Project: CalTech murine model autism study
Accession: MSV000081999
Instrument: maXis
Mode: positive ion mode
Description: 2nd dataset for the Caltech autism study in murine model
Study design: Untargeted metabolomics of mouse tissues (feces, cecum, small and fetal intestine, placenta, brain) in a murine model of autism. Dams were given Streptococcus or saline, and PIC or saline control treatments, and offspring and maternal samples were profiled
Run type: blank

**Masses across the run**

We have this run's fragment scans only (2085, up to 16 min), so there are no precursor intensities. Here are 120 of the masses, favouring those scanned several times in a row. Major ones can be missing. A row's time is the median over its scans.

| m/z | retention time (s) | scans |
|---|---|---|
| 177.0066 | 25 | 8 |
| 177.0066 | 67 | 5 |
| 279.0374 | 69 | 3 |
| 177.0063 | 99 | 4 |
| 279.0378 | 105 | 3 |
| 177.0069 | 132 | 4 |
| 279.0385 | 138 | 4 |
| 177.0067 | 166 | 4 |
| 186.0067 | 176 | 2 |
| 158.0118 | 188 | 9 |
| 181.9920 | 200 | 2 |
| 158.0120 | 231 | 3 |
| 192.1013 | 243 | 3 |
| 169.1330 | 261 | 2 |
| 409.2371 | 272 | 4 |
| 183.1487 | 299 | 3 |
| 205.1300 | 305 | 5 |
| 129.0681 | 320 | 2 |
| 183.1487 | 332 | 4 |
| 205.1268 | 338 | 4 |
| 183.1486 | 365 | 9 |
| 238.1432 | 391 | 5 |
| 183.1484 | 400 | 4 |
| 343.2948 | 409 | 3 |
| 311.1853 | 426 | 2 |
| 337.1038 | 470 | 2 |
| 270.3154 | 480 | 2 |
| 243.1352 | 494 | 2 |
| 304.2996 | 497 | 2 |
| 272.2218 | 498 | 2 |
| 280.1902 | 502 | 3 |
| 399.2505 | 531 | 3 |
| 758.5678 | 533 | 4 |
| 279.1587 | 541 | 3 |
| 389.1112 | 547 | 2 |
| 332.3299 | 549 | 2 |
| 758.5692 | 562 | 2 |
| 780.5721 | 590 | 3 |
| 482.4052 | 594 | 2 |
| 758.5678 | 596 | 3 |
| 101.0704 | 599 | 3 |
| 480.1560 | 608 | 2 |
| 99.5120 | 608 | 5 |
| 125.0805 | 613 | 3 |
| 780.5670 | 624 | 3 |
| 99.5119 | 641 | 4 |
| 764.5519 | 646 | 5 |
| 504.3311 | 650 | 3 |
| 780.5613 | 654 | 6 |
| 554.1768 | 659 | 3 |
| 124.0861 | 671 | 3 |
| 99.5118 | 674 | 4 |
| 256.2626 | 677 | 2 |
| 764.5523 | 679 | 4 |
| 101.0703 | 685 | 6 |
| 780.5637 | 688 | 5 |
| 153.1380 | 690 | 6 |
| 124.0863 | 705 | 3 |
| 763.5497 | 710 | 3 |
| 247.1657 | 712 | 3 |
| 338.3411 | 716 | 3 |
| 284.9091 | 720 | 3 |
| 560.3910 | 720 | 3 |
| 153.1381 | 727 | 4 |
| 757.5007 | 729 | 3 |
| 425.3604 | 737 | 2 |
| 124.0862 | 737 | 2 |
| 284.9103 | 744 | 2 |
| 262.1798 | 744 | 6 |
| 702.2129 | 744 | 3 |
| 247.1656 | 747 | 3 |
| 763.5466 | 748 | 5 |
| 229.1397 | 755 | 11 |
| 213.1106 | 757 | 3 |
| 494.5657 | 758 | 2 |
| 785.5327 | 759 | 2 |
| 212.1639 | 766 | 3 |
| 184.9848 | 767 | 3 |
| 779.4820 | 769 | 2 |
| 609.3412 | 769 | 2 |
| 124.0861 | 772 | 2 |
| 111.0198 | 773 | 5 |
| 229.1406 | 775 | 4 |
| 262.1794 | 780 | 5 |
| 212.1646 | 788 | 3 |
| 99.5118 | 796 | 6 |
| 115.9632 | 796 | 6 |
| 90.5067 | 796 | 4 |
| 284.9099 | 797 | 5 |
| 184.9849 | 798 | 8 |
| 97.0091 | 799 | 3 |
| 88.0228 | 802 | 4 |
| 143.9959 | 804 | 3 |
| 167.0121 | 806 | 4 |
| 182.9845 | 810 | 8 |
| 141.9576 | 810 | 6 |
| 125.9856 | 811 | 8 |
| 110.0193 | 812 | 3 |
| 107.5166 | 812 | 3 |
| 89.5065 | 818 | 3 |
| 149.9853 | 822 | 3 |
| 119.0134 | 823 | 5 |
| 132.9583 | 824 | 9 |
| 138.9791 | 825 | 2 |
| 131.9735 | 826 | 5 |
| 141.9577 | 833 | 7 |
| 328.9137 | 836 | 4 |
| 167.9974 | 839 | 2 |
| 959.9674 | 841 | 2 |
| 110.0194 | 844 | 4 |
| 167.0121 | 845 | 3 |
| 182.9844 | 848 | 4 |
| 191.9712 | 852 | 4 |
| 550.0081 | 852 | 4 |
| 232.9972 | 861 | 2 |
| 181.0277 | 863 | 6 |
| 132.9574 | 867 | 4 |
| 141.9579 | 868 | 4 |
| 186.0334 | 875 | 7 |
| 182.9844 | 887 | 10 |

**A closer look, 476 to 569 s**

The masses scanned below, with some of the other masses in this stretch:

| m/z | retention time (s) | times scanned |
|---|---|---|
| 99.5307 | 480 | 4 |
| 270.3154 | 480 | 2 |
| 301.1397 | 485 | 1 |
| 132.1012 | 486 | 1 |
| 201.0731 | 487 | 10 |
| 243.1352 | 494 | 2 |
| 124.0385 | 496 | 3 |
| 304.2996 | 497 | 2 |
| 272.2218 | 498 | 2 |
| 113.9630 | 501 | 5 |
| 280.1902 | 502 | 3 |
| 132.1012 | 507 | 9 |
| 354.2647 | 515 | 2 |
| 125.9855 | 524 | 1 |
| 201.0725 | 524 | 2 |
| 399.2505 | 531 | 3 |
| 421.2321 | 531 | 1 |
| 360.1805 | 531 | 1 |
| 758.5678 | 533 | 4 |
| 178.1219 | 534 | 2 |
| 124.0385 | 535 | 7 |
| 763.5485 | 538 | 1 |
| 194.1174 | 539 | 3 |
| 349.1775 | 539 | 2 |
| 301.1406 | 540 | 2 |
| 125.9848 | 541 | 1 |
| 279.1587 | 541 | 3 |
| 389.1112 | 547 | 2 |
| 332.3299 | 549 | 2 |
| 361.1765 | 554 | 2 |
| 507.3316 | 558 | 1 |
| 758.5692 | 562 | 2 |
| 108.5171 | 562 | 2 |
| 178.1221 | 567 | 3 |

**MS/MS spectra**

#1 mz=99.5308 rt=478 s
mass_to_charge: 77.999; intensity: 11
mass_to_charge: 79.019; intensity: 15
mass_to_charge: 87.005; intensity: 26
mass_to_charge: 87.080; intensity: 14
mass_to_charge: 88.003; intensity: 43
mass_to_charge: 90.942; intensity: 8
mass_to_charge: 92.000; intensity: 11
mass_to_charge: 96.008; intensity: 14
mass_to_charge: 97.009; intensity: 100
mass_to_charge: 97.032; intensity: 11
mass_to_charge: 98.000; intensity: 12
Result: Unassigned.

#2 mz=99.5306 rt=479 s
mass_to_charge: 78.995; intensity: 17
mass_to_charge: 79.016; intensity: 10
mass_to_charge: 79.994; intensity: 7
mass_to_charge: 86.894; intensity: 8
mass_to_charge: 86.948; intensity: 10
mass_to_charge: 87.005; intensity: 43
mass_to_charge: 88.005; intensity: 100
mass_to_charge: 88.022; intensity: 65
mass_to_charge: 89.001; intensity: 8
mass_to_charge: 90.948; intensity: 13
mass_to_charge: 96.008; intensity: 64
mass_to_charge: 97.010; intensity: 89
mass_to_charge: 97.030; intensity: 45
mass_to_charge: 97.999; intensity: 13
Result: No annotation.

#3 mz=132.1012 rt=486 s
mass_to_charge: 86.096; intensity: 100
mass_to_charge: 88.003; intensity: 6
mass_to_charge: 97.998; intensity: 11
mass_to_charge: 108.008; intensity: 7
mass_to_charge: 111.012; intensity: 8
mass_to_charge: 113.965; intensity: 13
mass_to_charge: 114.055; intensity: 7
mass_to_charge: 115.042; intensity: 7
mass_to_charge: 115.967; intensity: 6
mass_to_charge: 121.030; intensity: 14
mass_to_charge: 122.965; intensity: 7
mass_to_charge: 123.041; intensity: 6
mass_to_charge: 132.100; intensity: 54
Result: Precursor loses CH2O2 to 86.096.

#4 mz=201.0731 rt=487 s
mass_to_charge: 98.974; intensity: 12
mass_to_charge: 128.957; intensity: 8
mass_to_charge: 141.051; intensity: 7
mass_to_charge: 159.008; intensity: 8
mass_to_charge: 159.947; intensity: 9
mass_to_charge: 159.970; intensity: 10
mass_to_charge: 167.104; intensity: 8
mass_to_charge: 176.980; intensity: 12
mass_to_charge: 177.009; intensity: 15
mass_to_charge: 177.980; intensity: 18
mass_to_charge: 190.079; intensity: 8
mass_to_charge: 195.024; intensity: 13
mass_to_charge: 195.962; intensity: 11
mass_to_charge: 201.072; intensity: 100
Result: Precursor loses C2H4O2 to 141.051.

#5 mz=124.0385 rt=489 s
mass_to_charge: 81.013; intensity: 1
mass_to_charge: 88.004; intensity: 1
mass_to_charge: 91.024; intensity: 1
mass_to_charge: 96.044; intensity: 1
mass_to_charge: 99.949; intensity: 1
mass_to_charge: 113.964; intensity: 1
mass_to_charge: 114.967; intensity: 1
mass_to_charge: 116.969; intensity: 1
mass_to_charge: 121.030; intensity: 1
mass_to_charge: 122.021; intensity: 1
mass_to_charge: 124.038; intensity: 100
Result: Best ion formula, uncertain: C6H6NO2+. A better scan would help confirm this.

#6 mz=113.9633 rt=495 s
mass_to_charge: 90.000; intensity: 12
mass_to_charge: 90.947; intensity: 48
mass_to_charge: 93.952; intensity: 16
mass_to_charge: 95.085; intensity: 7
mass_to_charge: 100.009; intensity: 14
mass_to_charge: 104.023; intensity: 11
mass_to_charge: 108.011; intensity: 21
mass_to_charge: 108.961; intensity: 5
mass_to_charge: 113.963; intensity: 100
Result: Likely iron adduct ion: FeC2H4NO+. A better scan would help confirm this. Estimated probability 0.86.

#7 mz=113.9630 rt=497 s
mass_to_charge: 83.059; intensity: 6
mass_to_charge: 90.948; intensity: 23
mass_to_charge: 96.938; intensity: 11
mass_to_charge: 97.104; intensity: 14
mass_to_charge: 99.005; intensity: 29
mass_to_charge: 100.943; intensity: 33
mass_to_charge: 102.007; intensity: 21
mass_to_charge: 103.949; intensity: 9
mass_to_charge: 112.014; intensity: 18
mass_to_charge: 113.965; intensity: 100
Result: Likely iron adduct ion: FeC2H4NO+. A better scan would help confirm this. Estimated probability 0.92.

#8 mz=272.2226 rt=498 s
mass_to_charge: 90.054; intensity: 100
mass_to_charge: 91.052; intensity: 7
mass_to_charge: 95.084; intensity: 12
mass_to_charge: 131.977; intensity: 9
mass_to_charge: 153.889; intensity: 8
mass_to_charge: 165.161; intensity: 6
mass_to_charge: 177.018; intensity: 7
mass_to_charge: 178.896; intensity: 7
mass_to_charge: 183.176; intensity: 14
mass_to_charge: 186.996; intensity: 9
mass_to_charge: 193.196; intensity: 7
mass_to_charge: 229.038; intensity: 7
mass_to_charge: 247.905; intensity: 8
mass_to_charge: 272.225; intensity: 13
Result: Likely formula C15H29NO3 ([M+H]+, ion C15H30NO3+). A better scan would help confirm this. Estimated probability 0.84.
Peak assignments: 90.054 C3H8NO2+ | 95.084 C7H11+ | 193.196 C14H25+ (loss of CH5NO3)
Structure candidates for C15H29NO3 [M+H]+, most likely first: N-Dodecanoyl-N-methylglycine, CCCCCCCCCCCC(=O)N(C)CC(=O)O (0.08) | 3-(dodecanoylamino)propanoic acid, CCCCCCCCCCCC(=O)NCCC(=O)O (0.06) | 2-(dodecanoylamino)propanoic acid, CCCCCCCCCCCC(=O)NC(C)C(=O)O (0.03) | none of these (0.83)

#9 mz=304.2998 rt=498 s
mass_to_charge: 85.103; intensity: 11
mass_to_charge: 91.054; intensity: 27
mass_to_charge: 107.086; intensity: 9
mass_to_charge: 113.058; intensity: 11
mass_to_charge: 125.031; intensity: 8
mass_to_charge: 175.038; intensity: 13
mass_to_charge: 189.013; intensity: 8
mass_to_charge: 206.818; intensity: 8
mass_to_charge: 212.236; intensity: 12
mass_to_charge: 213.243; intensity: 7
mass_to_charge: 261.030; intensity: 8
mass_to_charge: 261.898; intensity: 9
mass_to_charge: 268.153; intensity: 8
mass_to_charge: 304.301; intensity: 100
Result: The ion is C21H38N+.

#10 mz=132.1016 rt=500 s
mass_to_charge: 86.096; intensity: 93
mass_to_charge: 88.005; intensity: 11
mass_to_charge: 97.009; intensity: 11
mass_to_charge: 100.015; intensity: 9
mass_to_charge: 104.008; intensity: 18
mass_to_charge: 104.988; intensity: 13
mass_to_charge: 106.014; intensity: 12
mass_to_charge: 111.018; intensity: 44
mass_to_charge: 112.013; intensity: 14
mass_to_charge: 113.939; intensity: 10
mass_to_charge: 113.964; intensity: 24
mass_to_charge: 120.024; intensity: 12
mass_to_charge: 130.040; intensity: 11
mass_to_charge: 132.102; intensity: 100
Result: Likely formula C6H13NO2 ([M+H]+, ion C6H14NO2+).

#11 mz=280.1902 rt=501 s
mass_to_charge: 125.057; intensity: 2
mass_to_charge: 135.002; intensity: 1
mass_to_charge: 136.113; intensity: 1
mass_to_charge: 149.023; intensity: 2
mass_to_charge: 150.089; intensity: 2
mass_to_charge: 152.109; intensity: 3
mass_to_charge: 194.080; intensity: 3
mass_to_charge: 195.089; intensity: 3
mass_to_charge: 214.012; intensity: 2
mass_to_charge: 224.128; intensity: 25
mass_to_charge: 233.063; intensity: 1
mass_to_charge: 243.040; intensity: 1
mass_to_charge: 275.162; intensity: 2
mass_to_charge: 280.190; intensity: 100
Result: Likely formula C16H25NO3 ([M+H]+, ion C16H26NO3+). Estimated probability 0.79.
Peak assignments: 149.023 C8H5O3+ | 194.080 C10H12NO3+ (loss of C6H14) | 224.128 C12H18NO3+ (loss of C4H8) | 280.190 C16H26NO3+ (precursor)

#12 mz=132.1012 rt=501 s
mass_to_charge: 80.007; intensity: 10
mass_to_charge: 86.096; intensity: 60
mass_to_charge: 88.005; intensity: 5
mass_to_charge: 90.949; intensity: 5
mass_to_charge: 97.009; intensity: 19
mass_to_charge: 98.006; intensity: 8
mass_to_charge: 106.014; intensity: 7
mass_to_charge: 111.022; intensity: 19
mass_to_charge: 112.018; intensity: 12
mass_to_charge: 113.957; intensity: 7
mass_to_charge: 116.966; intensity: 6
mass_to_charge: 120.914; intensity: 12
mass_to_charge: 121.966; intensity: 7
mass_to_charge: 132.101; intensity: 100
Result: Tentatively Leucine, CC(C)CC(N)C(=O)O or a related isomer (C6H13NO2, [M+H]+).

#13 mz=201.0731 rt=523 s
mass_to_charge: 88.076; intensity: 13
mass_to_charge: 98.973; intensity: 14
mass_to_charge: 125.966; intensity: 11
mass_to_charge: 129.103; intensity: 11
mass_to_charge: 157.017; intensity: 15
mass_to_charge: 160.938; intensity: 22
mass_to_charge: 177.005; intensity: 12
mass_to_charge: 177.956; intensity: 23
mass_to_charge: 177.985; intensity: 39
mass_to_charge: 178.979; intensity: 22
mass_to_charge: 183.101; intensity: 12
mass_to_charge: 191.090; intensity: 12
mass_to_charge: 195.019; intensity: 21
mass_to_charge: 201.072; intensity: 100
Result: No confident match or formula.

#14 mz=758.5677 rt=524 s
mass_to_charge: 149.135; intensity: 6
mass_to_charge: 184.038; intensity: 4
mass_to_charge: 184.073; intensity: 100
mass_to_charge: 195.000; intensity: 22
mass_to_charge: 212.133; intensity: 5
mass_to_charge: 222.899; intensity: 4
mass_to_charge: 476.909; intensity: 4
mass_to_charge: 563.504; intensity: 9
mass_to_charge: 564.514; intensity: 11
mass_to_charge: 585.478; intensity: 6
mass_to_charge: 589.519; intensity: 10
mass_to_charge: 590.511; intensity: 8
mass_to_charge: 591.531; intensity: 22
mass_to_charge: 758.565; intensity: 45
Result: PC 34:2, C42H80NO8P, [M+H]+; phosphatidylcholine by its class-specific fragments.
Peak assignments: 184.038 C11H6NO2+ | 184.073 C5H15NO4P+ | 563.504 C36H67O4+ | 589.519 C38H69O4+ | 590.511 C37H68NO4+ | 591.531 C38H71O4+ | 758.565 C42H81NO8P+ (precursor)

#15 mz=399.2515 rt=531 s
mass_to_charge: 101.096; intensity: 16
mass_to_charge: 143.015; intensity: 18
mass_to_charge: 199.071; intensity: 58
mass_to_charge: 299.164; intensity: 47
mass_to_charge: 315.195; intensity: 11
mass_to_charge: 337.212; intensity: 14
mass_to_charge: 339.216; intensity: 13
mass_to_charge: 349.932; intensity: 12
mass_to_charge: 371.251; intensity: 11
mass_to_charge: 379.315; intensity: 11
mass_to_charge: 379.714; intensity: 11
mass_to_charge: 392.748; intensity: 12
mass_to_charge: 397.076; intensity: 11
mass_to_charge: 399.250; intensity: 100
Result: The ion is C18H40O7P+. A better scan would help confirm this.

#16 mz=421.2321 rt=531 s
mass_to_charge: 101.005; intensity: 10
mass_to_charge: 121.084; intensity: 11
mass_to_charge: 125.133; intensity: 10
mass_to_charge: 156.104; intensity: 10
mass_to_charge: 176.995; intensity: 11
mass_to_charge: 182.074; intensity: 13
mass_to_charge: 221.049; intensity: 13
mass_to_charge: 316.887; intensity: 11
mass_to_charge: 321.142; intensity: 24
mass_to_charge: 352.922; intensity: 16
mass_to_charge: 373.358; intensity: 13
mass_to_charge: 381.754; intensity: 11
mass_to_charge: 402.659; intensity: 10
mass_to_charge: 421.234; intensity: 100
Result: [M+Na]+ of C18H39O7P; best candidate, uncertain: Tri(butoxyethyl)phosphate, CCCCOCCOP(=O)(OCCOCCCC)OCCOCCCC.

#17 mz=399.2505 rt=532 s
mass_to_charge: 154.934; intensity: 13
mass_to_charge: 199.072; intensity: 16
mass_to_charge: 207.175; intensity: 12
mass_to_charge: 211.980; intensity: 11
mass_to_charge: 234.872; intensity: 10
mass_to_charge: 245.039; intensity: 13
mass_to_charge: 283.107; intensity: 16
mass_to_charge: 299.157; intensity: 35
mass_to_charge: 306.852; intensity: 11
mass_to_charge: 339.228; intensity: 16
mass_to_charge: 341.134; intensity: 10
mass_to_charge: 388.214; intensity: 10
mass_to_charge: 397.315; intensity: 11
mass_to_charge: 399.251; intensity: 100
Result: Comes out with scan 16, and the two masses fit one molecule, C18H39O7P, as [M+Na]+ there and [M+H]+ here. So this ion is probably C18H40O7P+.

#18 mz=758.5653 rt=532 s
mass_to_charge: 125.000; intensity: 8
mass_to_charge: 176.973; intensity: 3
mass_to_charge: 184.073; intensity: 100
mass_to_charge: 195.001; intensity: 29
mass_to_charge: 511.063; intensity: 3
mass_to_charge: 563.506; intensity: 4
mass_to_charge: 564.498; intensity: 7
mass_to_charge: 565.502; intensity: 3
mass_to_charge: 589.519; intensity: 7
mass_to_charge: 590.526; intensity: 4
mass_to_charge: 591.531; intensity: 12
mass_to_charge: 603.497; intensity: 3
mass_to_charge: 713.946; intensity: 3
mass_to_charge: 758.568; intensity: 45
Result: phosphatidylcholine; PC 34:2; C42H80NO8P; [M+H]+.
Peak assignments: 125.000 C2H6O4P+ | 184.073 C5H15NO4P+ | 564.498 C35H66NO4+ | 589.519 C38H69O4+ | 591.531 C38H71O4+ | 758.568 C42H81NO8P+ (precursor)

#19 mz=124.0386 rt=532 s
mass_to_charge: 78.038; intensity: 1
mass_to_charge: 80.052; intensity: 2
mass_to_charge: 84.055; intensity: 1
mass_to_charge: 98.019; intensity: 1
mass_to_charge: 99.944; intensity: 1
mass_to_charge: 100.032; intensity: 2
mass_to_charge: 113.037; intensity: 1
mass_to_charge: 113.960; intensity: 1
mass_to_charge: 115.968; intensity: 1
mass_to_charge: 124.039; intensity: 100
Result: Best ion formula, uncertain: C6H6NO2+.

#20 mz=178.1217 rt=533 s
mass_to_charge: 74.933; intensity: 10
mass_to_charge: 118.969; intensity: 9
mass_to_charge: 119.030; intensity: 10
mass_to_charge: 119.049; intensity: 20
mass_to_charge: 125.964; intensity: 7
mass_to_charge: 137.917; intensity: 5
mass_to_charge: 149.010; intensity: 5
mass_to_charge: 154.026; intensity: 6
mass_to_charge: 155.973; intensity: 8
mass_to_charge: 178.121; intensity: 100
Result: The ion is C11H16NO+. A better scan would help confirm this.

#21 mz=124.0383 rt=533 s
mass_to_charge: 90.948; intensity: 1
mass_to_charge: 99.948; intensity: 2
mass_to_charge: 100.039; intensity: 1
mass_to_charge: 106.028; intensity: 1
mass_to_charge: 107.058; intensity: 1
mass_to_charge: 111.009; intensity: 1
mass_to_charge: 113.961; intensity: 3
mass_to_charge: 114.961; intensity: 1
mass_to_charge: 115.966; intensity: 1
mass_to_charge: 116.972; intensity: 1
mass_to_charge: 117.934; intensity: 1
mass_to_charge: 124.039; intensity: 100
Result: Best ion formula, uncertain: C6H6NO2+. A better scan would help confirm this.

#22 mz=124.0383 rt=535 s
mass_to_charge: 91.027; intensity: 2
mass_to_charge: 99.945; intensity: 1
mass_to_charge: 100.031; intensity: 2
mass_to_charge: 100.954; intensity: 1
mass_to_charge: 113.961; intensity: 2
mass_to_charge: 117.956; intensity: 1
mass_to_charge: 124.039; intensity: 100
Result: Best ion formula, uncertain: C6H6NO2+. A better scan would help confirm this.

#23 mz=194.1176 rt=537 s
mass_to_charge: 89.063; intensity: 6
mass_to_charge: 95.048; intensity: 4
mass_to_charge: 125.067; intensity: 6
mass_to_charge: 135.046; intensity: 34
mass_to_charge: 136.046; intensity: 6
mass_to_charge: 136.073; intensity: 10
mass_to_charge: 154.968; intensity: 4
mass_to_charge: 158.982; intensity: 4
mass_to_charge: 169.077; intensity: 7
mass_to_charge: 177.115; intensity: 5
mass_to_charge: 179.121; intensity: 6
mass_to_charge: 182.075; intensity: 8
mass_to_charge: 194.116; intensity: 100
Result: Best ion formula, uncertain: C11H16NO2+.

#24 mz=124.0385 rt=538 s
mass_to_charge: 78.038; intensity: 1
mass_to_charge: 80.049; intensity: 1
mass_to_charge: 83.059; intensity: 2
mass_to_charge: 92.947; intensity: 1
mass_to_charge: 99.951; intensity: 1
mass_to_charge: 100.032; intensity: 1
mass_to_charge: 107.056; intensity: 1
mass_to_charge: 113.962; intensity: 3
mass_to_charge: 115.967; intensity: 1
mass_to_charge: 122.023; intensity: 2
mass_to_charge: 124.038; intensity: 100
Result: Best ion formula, uncertain: C6H6NO2+. A better scan would help confirm this.

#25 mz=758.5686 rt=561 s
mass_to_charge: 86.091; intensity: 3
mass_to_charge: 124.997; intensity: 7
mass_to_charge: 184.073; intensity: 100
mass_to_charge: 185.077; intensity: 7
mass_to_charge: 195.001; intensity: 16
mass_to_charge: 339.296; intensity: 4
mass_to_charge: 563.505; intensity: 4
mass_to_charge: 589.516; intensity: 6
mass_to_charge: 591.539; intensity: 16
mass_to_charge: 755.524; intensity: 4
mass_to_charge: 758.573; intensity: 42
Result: PC 34:2, C42H80NO8P, [M+H]+; phosphatidylcholine by its class-specific fragments.
Peak assignments: 184.073 C5H15NO4P+ | 589.516 C38H69O4+ | 758.573 C42H81NO8P+ (precursor)

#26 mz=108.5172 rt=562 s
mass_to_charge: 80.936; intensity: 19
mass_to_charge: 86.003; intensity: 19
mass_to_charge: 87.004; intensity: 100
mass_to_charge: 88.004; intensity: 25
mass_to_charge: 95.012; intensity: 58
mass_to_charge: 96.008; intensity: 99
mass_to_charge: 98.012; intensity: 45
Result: No annotation.

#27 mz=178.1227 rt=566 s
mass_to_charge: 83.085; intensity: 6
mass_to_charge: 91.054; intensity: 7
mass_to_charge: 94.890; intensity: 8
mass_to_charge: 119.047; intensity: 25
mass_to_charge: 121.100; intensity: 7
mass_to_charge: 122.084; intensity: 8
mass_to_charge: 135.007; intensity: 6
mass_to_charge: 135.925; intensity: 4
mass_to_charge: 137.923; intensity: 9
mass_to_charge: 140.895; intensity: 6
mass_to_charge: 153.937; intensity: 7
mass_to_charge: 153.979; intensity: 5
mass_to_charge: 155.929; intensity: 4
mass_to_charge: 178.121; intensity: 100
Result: Best ion formula, uncertain: C11H16NO+.

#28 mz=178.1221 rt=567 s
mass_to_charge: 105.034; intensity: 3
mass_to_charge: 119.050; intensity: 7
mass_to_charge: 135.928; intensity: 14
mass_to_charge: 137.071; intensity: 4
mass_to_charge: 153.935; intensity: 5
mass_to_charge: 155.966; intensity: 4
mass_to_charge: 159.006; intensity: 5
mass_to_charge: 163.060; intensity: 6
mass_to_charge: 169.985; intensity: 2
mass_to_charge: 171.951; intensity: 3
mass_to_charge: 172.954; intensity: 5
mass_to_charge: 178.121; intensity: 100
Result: Best ion formula, uncertain: C11H16NO+. A better scan would help confirm this.

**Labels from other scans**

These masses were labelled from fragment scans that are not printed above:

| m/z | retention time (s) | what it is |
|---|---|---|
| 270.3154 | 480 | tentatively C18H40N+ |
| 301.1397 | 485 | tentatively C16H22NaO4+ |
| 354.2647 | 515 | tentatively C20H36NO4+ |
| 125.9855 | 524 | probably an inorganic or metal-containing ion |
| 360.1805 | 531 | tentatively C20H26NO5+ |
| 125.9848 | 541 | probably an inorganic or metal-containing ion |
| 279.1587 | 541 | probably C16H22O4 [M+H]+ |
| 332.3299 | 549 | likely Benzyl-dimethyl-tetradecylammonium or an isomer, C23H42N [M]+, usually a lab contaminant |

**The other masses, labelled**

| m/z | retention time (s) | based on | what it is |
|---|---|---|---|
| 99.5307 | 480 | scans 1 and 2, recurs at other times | not assigned (perhaps background, or a peak's tail) |
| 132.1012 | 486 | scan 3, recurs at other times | not assigned (perhaps background, or a peak's tail) |
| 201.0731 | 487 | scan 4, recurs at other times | not assigned (perhaps background, or a peak's tail) |
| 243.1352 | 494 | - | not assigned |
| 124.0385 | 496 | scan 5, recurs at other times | tentatively C6H6NO2+ (perhaps background, or a peak's tail) |
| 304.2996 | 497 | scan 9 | probably C21H38N+ |
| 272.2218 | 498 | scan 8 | probably C15H29NO3 [M+H]+ |
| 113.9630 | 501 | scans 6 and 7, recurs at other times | probably an iron adduct ion (perhaps background, or a peak's tail) |
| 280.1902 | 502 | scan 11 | probably C16H25NO3 [M+H]+ |
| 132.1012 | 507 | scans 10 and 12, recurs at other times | tentatively Leucine or an isomer, C6H13NO2 [M+H]+ (perhaps background, or a peak's tail) |
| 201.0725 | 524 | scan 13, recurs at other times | not assigned (perhaps background, or a peak's tail) |
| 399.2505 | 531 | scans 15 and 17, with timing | probably [M+H]+ of the molecule that gives 421.2321 (tentatively Tri(butoxyethyl)phosphate), usually a lab contaminant |
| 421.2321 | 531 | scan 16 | tentatively Tri(butoxyethyl)phosphate, C18H39O7P [M+Na]+, usually a lab contaminant |
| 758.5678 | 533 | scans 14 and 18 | PC 34:2, C42H80NO8P [M+H]+ |
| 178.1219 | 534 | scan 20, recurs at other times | probably C11H16NO+ (perhaps background, or a peak's tail) |
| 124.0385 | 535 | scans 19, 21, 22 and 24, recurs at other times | tentatively C6H6NO2+ (perhaps background, or a peak's tail) |
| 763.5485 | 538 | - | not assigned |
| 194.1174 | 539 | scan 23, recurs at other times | tentatively C11H16NO2+ (perhaps background, or a peak's tail) |
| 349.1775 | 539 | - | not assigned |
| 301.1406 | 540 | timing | probably [M+Na]+ of the molecule that gives 279.1587 (C16H22O4) |
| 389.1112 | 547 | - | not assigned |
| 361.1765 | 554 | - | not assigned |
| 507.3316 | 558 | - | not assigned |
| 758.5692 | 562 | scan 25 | PC 34:2, C42H80NO8P [M+H]+ |
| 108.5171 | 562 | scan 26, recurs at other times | not assigned (perhaps background, or a peak's tail) |
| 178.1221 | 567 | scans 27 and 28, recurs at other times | tentatively C11H16NO+ (perhaps background, or a peak's tail) |

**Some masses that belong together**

- At 531 s, 2 masses probably come from one molecule, tentatively Tri(butoxyethyl)phosphate (C18H39O7P), usually a lab contaminant: 421.2321 [M+Na]+ and 399.2505 [M+H]+.
- At 541 s, 2 masses probably come from one molecule, C16H22O4: 279.1587 [M+H]+ and 301.1406 [M+Na]+.